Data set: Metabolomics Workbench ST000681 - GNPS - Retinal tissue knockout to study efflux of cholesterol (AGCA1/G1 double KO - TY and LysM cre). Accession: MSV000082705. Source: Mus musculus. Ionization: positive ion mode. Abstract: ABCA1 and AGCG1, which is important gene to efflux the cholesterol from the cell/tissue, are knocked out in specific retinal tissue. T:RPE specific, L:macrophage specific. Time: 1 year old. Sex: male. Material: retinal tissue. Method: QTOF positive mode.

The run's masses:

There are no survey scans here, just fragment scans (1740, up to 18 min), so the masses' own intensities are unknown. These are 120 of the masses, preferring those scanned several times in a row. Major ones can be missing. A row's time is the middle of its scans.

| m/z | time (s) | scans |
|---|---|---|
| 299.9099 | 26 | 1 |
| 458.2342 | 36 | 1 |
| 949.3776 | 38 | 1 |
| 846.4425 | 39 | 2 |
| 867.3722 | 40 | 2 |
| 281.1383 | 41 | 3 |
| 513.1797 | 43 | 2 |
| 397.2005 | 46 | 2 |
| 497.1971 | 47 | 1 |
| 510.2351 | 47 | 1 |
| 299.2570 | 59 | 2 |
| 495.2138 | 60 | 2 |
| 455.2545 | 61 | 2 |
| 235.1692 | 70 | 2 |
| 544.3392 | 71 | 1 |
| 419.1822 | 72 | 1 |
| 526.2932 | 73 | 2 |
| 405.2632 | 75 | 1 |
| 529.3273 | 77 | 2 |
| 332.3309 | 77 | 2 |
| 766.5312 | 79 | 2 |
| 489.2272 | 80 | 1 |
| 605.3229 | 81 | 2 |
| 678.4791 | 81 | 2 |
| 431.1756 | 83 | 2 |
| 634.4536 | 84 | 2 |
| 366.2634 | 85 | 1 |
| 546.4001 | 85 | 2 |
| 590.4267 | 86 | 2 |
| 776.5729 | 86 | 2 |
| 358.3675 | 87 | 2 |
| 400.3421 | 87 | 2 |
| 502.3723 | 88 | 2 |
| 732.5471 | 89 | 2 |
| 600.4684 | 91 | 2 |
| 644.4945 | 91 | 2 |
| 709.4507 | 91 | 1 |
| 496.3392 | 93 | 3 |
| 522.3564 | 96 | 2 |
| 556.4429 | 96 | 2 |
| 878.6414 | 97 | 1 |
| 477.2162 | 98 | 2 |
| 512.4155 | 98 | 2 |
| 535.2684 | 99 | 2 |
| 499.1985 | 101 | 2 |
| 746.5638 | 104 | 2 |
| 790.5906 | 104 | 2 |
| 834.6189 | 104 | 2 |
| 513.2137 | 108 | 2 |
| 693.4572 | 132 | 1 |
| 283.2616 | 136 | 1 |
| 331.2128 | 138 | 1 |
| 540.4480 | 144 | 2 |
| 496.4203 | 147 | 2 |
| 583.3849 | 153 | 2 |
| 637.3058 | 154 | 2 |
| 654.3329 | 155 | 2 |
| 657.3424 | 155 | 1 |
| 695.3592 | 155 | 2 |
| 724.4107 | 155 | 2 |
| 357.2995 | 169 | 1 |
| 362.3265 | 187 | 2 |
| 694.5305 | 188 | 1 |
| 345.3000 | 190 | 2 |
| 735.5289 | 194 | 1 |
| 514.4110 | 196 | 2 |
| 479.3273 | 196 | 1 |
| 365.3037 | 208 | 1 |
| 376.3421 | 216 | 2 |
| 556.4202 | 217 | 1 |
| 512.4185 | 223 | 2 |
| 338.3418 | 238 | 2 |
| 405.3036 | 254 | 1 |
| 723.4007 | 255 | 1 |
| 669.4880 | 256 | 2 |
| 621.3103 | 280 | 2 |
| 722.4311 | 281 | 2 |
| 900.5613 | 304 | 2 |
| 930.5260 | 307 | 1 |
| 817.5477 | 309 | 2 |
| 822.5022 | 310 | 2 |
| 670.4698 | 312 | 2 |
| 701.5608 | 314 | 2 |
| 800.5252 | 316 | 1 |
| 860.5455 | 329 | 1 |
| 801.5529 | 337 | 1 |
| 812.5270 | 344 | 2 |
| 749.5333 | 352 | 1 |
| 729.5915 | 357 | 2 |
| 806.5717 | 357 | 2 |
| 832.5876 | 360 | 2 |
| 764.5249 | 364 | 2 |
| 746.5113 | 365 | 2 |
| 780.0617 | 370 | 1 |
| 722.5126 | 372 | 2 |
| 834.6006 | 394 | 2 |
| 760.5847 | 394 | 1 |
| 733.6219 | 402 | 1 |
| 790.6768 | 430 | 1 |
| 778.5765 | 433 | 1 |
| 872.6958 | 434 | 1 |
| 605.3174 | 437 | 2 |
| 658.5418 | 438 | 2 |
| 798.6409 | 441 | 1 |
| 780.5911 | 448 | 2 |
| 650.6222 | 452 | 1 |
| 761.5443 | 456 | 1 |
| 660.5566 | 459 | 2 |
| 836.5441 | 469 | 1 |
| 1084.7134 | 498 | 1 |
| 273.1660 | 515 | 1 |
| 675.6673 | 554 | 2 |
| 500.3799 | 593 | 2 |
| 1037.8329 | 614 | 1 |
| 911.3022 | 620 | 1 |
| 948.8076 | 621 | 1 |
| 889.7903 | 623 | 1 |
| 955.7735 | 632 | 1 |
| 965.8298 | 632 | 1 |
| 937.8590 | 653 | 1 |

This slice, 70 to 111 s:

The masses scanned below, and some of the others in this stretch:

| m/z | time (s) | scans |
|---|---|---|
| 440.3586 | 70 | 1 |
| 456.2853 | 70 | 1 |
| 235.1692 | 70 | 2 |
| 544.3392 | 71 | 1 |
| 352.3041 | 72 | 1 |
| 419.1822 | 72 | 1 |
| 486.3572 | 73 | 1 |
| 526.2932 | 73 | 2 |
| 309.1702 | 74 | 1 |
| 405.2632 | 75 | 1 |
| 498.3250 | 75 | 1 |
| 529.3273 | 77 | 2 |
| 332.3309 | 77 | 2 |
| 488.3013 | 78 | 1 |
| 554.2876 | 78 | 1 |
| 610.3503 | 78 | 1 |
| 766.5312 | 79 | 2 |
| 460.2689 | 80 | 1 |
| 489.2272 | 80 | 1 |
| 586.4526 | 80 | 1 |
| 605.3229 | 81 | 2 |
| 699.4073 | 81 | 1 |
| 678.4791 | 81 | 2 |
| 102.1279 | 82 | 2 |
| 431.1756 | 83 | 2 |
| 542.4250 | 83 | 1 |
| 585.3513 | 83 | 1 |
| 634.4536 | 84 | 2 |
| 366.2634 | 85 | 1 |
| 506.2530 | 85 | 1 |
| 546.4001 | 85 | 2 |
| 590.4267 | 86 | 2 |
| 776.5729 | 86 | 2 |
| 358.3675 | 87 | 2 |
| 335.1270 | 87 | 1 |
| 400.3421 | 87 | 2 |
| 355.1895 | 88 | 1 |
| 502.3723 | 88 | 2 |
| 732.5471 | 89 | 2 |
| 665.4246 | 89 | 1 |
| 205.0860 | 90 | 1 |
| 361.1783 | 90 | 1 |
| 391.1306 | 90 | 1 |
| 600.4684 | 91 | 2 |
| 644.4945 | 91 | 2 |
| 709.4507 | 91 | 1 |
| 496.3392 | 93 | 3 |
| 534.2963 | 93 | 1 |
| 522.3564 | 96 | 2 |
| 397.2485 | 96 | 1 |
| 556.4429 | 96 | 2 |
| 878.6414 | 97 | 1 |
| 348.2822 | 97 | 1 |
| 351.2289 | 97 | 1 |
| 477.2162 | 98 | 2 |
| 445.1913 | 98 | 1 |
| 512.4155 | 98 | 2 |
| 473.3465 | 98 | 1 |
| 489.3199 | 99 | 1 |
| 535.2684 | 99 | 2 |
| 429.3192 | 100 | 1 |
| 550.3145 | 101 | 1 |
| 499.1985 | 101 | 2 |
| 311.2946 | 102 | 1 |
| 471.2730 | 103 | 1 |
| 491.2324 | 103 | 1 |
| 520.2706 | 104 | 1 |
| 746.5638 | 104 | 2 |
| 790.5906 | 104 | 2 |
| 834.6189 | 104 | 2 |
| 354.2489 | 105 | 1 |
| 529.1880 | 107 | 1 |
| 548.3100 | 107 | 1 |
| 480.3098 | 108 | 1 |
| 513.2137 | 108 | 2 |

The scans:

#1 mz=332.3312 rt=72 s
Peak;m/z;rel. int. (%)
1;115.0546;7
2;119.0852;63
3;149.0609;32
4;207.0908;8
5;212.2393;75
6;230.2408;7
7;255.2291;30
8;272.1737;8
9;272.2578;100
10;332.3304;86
Composition C23H42N+; not identified further.

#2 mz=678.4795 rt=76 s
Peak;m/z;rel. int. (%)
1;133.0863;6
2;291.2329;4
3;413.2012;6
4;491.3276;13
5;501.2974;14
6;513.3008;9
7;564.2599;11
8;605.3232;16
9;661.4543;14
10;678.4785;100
Ion C35H68NO11+, likely [M+NH4]+ of C35H64O11; structure open.

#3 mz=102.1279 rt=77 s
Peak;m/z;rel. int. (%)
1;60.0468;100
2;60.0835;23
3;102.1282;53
Tentative composition C6H16N+. Some main peaks are unassigned, so the spectrum may be mixed.

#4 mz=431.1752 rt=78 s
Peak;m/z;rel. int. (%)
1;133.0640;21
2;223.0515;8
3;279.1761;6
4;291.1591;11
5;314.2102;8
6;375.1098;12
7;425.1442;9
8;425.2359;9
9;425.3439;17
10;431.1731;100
Precursor loses C4H8 to 375.1098.

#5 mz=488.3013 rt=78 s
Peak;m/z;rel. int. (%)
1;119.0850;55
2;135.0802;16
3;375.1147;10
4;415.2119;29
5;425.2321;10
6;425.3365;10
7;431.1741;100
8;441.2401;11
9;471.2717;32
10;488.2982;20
Precursor loses NH3 to 471.2717. Fragments with one fitting formula: 119.0850 C9H11+.

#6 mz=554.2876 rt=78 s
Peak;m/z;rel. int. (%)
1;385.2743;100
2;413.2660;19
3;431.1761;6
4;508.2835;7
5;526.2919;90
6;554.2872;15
Precursor loses CO to 526.2919, C2H8NO4P to 413.2660. Ranked ion formulas (unconfirmed): C25H45N3NaO7S+ 0.16.

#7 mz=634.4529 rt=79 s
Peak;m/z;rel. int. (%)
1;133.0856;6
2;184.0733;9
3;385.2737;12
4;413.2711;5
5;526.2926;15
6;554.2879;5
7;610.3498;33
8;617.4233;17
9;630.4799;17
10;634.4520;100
Composition C33H64NO10+; not identified further.

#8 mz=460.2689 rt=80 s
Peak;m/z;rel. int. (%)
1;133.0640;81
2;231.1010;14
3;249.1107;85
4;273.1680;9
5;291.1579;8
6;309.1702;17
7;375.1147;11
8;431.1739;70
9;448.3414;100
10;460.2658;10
Ion C26H38NO6+, likely [M+NH4]+ of C26H34O6; structure open. Confidence 0.76.
Peaks: 133.0640 = C9H9O+ | 231.1010 = C14H15O3+ | 249.1107 = C14H17O4+ | 273.1680 = C14H25O5+ | 291.1579 = C17H23O4+ | 309.1702 = C17H25O5+ | 460.2658 = C26H38NO6+ (precursor)

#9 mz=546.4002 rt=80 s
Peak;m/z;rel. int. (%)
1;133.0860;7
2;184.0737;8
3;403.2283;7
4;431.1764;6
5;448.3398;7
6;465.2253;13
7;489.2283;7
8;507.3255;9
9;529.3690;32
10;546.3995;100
Tentative composition C29H56NO8+. A better scan would help confirm this.

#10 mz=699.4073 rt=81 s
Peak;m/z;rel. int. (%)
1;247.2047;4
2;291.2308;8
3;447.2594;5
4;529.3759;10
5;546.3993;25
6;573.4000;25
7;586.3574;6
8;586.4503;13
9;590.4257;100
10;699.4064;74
Comes out with scan 2, and the two masses fit one molecule, C35H64O11, as [M+NH4]+ there and [M+K]+ here. So this ion is probably C35H64KO11+.

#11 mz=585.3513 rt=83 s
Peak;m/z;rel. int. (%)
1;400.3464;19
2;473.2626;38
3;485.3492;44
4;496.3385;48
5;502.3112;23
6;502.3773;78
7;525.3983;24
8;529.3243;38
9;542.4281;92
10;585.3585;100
No confident match or formula.

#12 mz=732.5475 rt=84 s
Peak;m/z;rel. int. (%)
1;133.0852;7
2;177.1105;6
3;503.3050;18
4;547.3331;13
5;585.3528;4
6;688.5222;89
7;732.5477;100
Tentative composition C36H78NO13+. A better scan would help confirm this.

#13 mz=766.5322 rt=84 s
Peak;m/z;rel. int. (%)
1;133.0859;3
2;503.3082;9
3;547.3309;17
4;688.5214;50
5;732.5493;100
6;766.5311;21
Tentative composition C39H76NO13+. A better scan would help confirm this. Some main peaks are unassigned, so the spectrum may be mixed.

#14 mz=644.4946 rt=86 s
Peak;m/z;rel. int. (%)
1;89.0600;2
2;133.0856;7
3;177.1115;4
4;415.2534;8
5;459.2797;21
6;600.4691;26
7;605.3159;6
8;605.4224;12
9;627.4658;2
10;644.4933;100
Ion C32H70NO11+, likely [M+NH4]+ of C32H66O11; structure open.

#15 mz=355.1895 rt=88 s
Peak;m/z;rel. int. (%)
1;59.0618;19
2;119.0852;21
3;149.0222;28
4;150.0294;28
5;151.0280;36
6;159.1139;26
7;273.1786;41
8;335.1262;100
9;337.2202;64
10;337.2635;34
Fragments with one fitting formula: 119.0852 C9H11+.

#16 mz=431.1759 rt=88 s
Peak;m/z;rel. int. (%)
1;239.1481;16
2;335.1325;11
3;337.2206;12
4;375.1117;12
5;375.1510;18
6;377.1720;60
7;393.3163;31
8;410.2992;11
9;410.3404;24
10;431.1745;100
Precursor loses C4H8 to 375.1117.

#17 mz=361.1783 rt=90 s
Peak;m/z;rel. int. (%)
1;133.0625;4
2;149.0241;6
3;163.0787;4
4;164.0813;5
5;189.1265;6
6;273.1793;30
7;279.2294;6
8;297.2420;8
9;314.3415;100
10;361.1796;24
Tentative composition C22H26NaO3+. Another ion of the same compound would help confirm this. Some main peaks are unassigned, so the spectrum may be mixed.

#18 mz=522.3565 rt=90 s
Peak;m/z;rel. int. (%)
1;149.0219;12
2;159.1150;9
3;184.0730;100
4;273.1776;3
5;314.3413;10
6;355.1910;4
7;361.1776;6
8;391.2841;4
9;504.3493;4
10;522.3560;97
Composition C26H53NO7P+; not identified further. Confidence 0.99. Likely class: Glycerophospholipids.
Peaks: 184.0730 = C5H15NO4P+ | 314.3413 = C20H44NO+ | 391.2841 = C24H39O4+ | 522.3560 = C26H53NO7P+ (precursor)

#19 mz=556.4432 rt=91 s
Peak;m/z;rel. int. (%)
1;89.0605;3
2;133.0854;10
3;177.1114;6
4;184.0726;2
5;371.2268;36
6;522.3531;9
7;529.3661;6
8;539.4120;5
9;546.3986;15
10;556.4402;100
Tentatively Octaethylene glycol monododecyl ether, CCCCCCCCCCCCOCCOCCOCCOCCOCCOCCOCCOCCO or a related isomer (C28H58O9, [M+NH4]+). Confidence 0.68. Likely class: Organooxygen compounds.
Peaks: 89.0605 = C4H9O2+ | 133.0854 = C6H13O3+ | 177.1114 = C8H17O4+ | 371.2268 = C16H35O9+ | 539.4120 = C28H59O9+ loss of NH3 | 556.4402 = C28H62NO9+ (precursor)

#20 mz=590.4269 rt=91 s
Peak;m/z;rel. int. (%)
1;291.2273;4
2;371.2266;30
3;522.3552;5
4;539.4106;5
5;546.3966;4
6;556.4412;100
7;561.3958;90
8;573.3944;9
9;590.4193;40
Tentative composition C31H60NO9+. A better scan would help confirm this. Confidence 0.70.
Peaks: 371.2266 = C16H35O9+ | 561.3958 = C30H57O9+ loss of CH3N | 590.4193 = C31H60NO9+ (precursor)

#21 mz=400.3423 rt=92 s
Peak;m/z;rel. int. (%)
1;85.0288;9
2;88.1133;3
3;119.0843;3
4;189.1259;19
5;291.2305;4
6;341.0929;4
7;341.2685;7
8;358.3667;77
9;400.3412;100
Tentative composition C23H46NO4+. A better scan would help confirm this.

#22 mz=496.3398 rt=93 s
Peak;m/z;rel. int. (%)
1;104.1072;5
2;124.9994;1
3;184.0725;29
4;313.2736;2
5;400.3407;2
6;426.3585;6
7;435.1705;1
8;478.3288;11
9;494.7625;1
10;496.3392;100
Lipid: LPC 16:0 (C24H50NO7P, [M+H]+). Branching and the place of the chain on the backbone are not determined.
Peaks: 104.1072 = C5H14NO+ | 124.9994 = C2H6O4P+ | 184.0725 = C5H15NO4P+ | 313.2736 = C19H37O3+ | 400.3407 = C23H46NO4+ loss of CH5O3P | 478.3288 = C24H49NO6P+ loss of H2O | 496.3392 = C24H51NO7P+ (precursor)

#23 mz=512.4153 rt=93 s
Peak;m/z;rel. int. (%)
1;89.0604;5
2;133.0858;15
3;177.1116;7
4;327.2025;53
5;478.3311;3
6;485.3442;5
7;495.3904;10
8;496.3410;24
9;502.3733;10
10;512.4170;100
Ion C26H58NO8+, likely [M+NH4]+ of C26H54O8; structure open. Confidence 0.96. Likely class: Organooxygen compounds.
Structure candidates for C26H54O8 [M+NH4]+, most likely first: 0.24 Dodecylheptaglycol, CCCCCCCCCCCCOCCOCCOCCOCCOCCOCCOCCO | 0.04 CCCCCCCCCCC(C)OCCOCCOCCOCCOCCOCCOCCO (in silico) | 0.04 CCCCCCCC(CCCC)OCCOCCOCCOCCOCCOCCOCCO | 0.68 something else
Peaks: 89.0604 = C4H9O2+ | 133.0858 = C6H13O3+ | 177.1116 = C8H17O4+ | 327.2025 = C14H31O8+ | 495.3904 = C26H55O8+ loss of NH3 | 512.4170 = C26H58NO8+ (precursor)

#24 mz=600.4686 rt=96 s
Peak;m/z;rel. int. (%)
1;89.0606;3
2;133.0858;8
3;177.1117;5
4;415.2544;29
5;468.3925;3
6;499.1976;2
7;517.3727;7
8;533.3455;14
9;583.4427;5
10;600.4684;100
Tentatively Polidocanol, CCCCCCCCCCCCOCCOCCOCCOCCOCCOCCOCCOCCOCCO or a related isomer (C30H62O10, [M+NH4]+). Confidence 0.57. Likely class: Organooxygen compounds.
Peaks: 89.0606 = C4H9O2+ | 133.0858 = C6H13O3+ | 177.1117 = C8H17O4+ | 415.2544 = C18H39O10+ | 583.4427 = C30H63O10+ loss of NH3 | 600.4684 = C30H66NO10+ (precursor)

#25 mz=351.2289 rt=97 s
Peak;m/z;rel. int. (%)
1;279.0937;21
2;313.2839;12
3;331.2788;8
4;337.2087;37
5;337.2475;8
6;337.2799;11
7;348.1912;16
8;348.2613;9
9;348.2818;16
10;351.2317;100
Tentative composition C22H32NaO2+. Another ion of the same compound would help confirm this.

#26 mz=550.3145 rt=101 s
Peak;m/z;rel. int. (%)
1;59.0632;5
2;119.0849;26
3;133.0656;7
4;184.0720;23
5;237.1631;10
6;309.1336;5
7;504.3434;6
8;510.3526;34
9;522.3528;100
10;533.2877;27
Precursor loses NH3 to 533.2877. Fragments with one fitting formula: 119.0849 C9H11+.

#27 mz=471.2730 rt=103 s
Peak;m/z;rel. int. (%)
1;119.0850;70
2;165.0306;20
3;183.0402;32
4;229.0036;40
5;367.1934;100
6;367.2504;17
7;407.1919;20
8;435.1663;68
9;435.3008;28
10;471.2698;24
Fragments with one fitting formula: 119.0850 C9H11+.

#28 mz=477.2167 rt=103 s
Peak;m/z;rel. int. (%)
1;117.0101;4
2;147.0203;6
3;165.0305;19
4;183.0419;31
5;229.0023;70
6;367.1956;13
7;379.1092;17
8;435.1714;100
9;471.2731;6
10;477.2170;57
Tentative composition C22H39O7P2+. Confidence 0.74. Likely class: Benzene and substituted derivatives.
Peaks: 147.0203 = C5H8O3P+ | 165.0305 = C5H10O4P+ | 229.0023 = C5H11O6P2+ | 435.1714 = C19H33O7P2+ loss of C3H6 | 477.2170 = C22H39O7P2+ (precursor)

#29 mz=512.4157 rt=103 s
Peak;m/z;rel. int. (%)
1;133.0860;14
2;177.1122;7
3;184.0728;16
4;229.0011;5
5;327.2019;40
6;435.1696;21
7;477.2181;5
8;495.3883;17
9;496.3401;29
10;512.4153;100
Precursor loses NH3 to 495.3883.

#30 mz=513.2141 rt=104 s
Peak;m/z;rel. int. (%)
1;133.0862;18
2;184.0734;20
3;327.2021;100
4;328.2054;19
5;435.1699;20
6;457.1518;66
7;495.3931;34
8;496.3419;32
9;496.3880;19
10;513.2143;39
Precursor loses C4H8 to 457.1518. Fragments with one fitting formula: 133.0862 C6H13O3+.

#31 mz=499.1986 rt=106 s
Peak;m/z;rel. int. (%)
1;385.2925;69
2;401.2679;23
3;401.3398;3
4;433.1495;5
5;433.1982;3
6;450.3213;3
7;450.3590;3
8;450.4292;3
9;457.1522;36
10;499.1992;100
Tentative composition C22H38NaO7P2+. Another ion of the same compound would help confirm this.

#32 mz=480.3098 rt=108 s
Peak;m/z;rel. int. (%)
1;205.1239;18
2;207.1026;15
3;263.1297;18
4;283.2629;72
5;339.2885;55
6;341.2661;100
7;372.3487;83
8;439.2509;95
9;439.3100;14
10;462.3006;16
Level 3: LPE 18:1 | C23H46NO7P | [M+H]+. Double-bond position and branching are not determined.
Peaks: 207.1026 = C12H15O3+ | 283.2629 = C18H35O2+ | 339.2885 = C21H39O3+ | 341.2661 = C20H37O4+ | 372.3487 = C22H46NO3+

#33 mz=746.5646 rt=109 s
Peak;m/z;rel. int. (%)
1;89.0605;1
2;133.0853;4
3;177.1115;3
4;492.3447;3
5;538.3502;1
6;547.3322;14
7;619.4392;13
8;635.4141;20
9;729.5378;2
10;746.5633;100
Tentative composition C37H80NO13+.

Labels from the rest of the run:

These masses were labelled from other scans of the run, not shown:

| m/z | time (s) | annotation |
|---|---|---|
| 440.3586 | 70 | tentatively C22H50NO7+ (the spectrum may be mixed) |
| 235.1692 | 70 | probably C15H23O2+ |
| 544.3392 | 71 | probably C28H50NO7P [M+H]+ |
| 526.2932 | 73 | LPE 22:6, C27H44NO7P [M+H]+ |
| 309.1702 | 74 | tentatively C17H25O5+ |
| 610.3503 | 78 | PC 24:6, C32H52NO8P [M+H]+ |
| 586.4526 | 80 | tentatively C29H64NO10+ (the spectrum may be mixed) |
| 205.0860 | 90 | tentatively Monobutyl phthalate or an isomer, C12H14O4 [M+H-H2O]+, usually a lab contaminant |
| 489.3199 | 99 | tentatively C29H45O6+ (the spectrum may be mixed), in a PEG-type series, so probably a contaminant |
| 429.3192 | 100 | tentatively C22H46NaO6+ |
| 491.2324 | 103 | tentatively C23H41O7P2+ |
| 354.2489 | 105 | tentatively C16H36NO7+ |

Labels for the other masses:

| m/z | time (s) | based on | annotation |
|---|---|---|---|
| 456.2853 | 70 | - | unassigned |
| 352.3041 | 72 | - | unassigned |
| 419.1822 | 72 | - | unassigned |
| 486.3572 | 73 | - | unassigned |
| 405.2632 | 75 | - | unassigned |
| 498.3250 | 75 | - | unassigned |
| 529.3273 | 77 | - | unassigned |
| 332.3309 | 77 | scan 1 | probably C23H42N+ |
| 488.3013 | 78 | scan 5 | unassigned |
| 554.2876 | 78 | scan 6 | unassigned |
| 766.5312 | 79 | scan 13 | tentatively C39H76NO13+ (the spectrum may be mixed), in a PEG-type series, so probably a contaminant |
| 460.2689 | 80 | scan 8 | probably C26H34O6 [M+NH4]+ |
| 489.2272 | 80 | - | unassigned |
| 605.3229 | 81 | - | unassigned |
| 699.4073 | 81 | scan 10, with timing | probably [M+K]+ of the molecule that gives 678.4791 (C35H64O11), in a PEG-type series, so probably a contaminant |
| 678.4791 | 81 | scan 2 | probably C35H64O11 [M+NH4]+, in a PEG-type series, so probably a contaminant |
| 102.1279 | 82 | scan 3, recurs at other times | tentatively C6H16N+ (the spectrum may be mixed) (perhaps background, or a peak's tail) |
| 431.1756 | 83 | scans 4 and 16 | unassigned |
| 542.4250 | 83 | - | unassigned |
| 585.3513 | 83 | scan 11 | unassigned |
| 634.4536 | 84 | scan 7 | probably C33H64NO10+, in a PEG-type series, so probably a contaminant |
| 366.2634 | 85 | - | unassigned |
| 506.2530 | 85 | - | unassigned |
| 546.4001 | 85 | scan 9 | tentatively C29H56NO8+, in a PEG-type series, so probably a contaminant |
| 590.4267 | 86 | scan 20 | tentatively C31H60NO9+, in a PEG-type series, so probably a contaminant |
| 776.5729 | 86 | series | probably a PEG-type polymer or detergent, one of a series with steps of C2H4O |
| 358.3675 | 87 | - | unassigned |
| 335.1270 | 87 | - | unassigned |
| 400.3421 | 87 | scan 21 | tentatively C23H46NO4+ |
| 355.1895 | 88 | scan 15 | unassigned |
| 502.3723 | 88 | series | probably a PEG-type polymer or detergent, one of a series with steps of C2H4O |
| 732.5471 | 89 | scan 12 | tentatively C36H78NO13+, in a PEG-type series, so probably a contaminant |
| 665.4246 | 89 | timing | probably [M+K]+ of the molecule that gives 644.4945 (C32H66O11), in a PEG-type series, so probably a contaminant |
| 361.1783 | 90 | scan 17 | tentatively C22H26NaO3+ (the spectrum may be mixed) |
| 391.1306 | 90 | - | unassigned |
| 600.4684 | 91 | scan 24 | tentatively Polidocanol or an isomer, C30H62O10 [M+NH4]+, usually a lab contaminant |
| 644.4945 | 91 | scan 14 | probably C32H66O11 [M+NH4]+, in a PEG-type series, so probably a contaminant |
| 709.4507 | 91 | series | probably a PEG-type polymer or detergent, one of a series with steps of C2H4O |
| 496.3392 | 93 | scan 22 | LPC 16:0, C24H50NO7P [M+H]+ |
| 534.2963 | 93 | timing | probably [M+K]+ of the molecule that gives 496.3392 (LPC 16:0) |
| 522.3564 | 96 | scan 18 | C26H53NO7P+ |
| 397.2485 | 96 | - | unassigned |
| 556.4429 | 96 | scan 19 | tentatively Octaethylene glycol monododecyl ether or an isomer, C28H58O9 [M+NH4]+, usually a lab contaminant |
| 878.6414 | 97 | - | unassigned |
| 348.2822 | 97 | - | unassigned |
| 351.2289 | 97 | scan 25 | tentatively C22H32NaO2+ |
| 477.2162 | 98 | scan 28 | tentatively C22H39O7P2+ |
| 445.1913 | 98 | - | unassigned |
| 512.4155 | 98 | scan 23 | probably C26H54O8 [M+NH4]+, in a PEG-type series, so probably a contaminant |
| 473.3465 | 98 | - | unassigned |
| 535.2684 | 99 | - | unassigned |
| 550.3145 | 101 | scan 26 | unassigned |
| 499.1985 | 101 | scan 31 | tentatively C22H38NaO7P2+ |
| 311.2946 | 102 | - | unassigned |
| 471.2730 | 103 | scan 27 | unassigned |
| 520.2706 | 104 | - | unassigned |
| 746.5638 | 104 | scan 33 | tentatively C37H80NO13+ |
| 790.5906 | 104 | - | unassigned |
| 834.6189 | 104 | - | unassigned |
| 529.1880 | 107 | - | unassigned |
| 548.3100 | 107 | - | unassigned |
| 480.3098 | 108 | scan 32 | LPE 18:1, C23H46NO7P [M+H]+ |
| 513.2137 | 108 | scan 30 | unassigned |

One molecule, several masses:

- At 81 s, 2 masses probably come from one molecule, C35H64O11, in a PEG-type series, so probably a contaminant: 678.4791 [M+NH4]+ and 699.4073 [M+K]+.
- At 91 s, 2 masses probably come from one molecule, C32H66O11, in a PEG-type series, so probably a contaminant: 644.4945 [M+NH4]+ and 665.4246 [M+K]+.
- At 93 s, 2 masses probably come from one molecule, LPC 16:0 (C24H50NO7P): 496.3392 [M+H]+ and 534.2963 [M+K]+.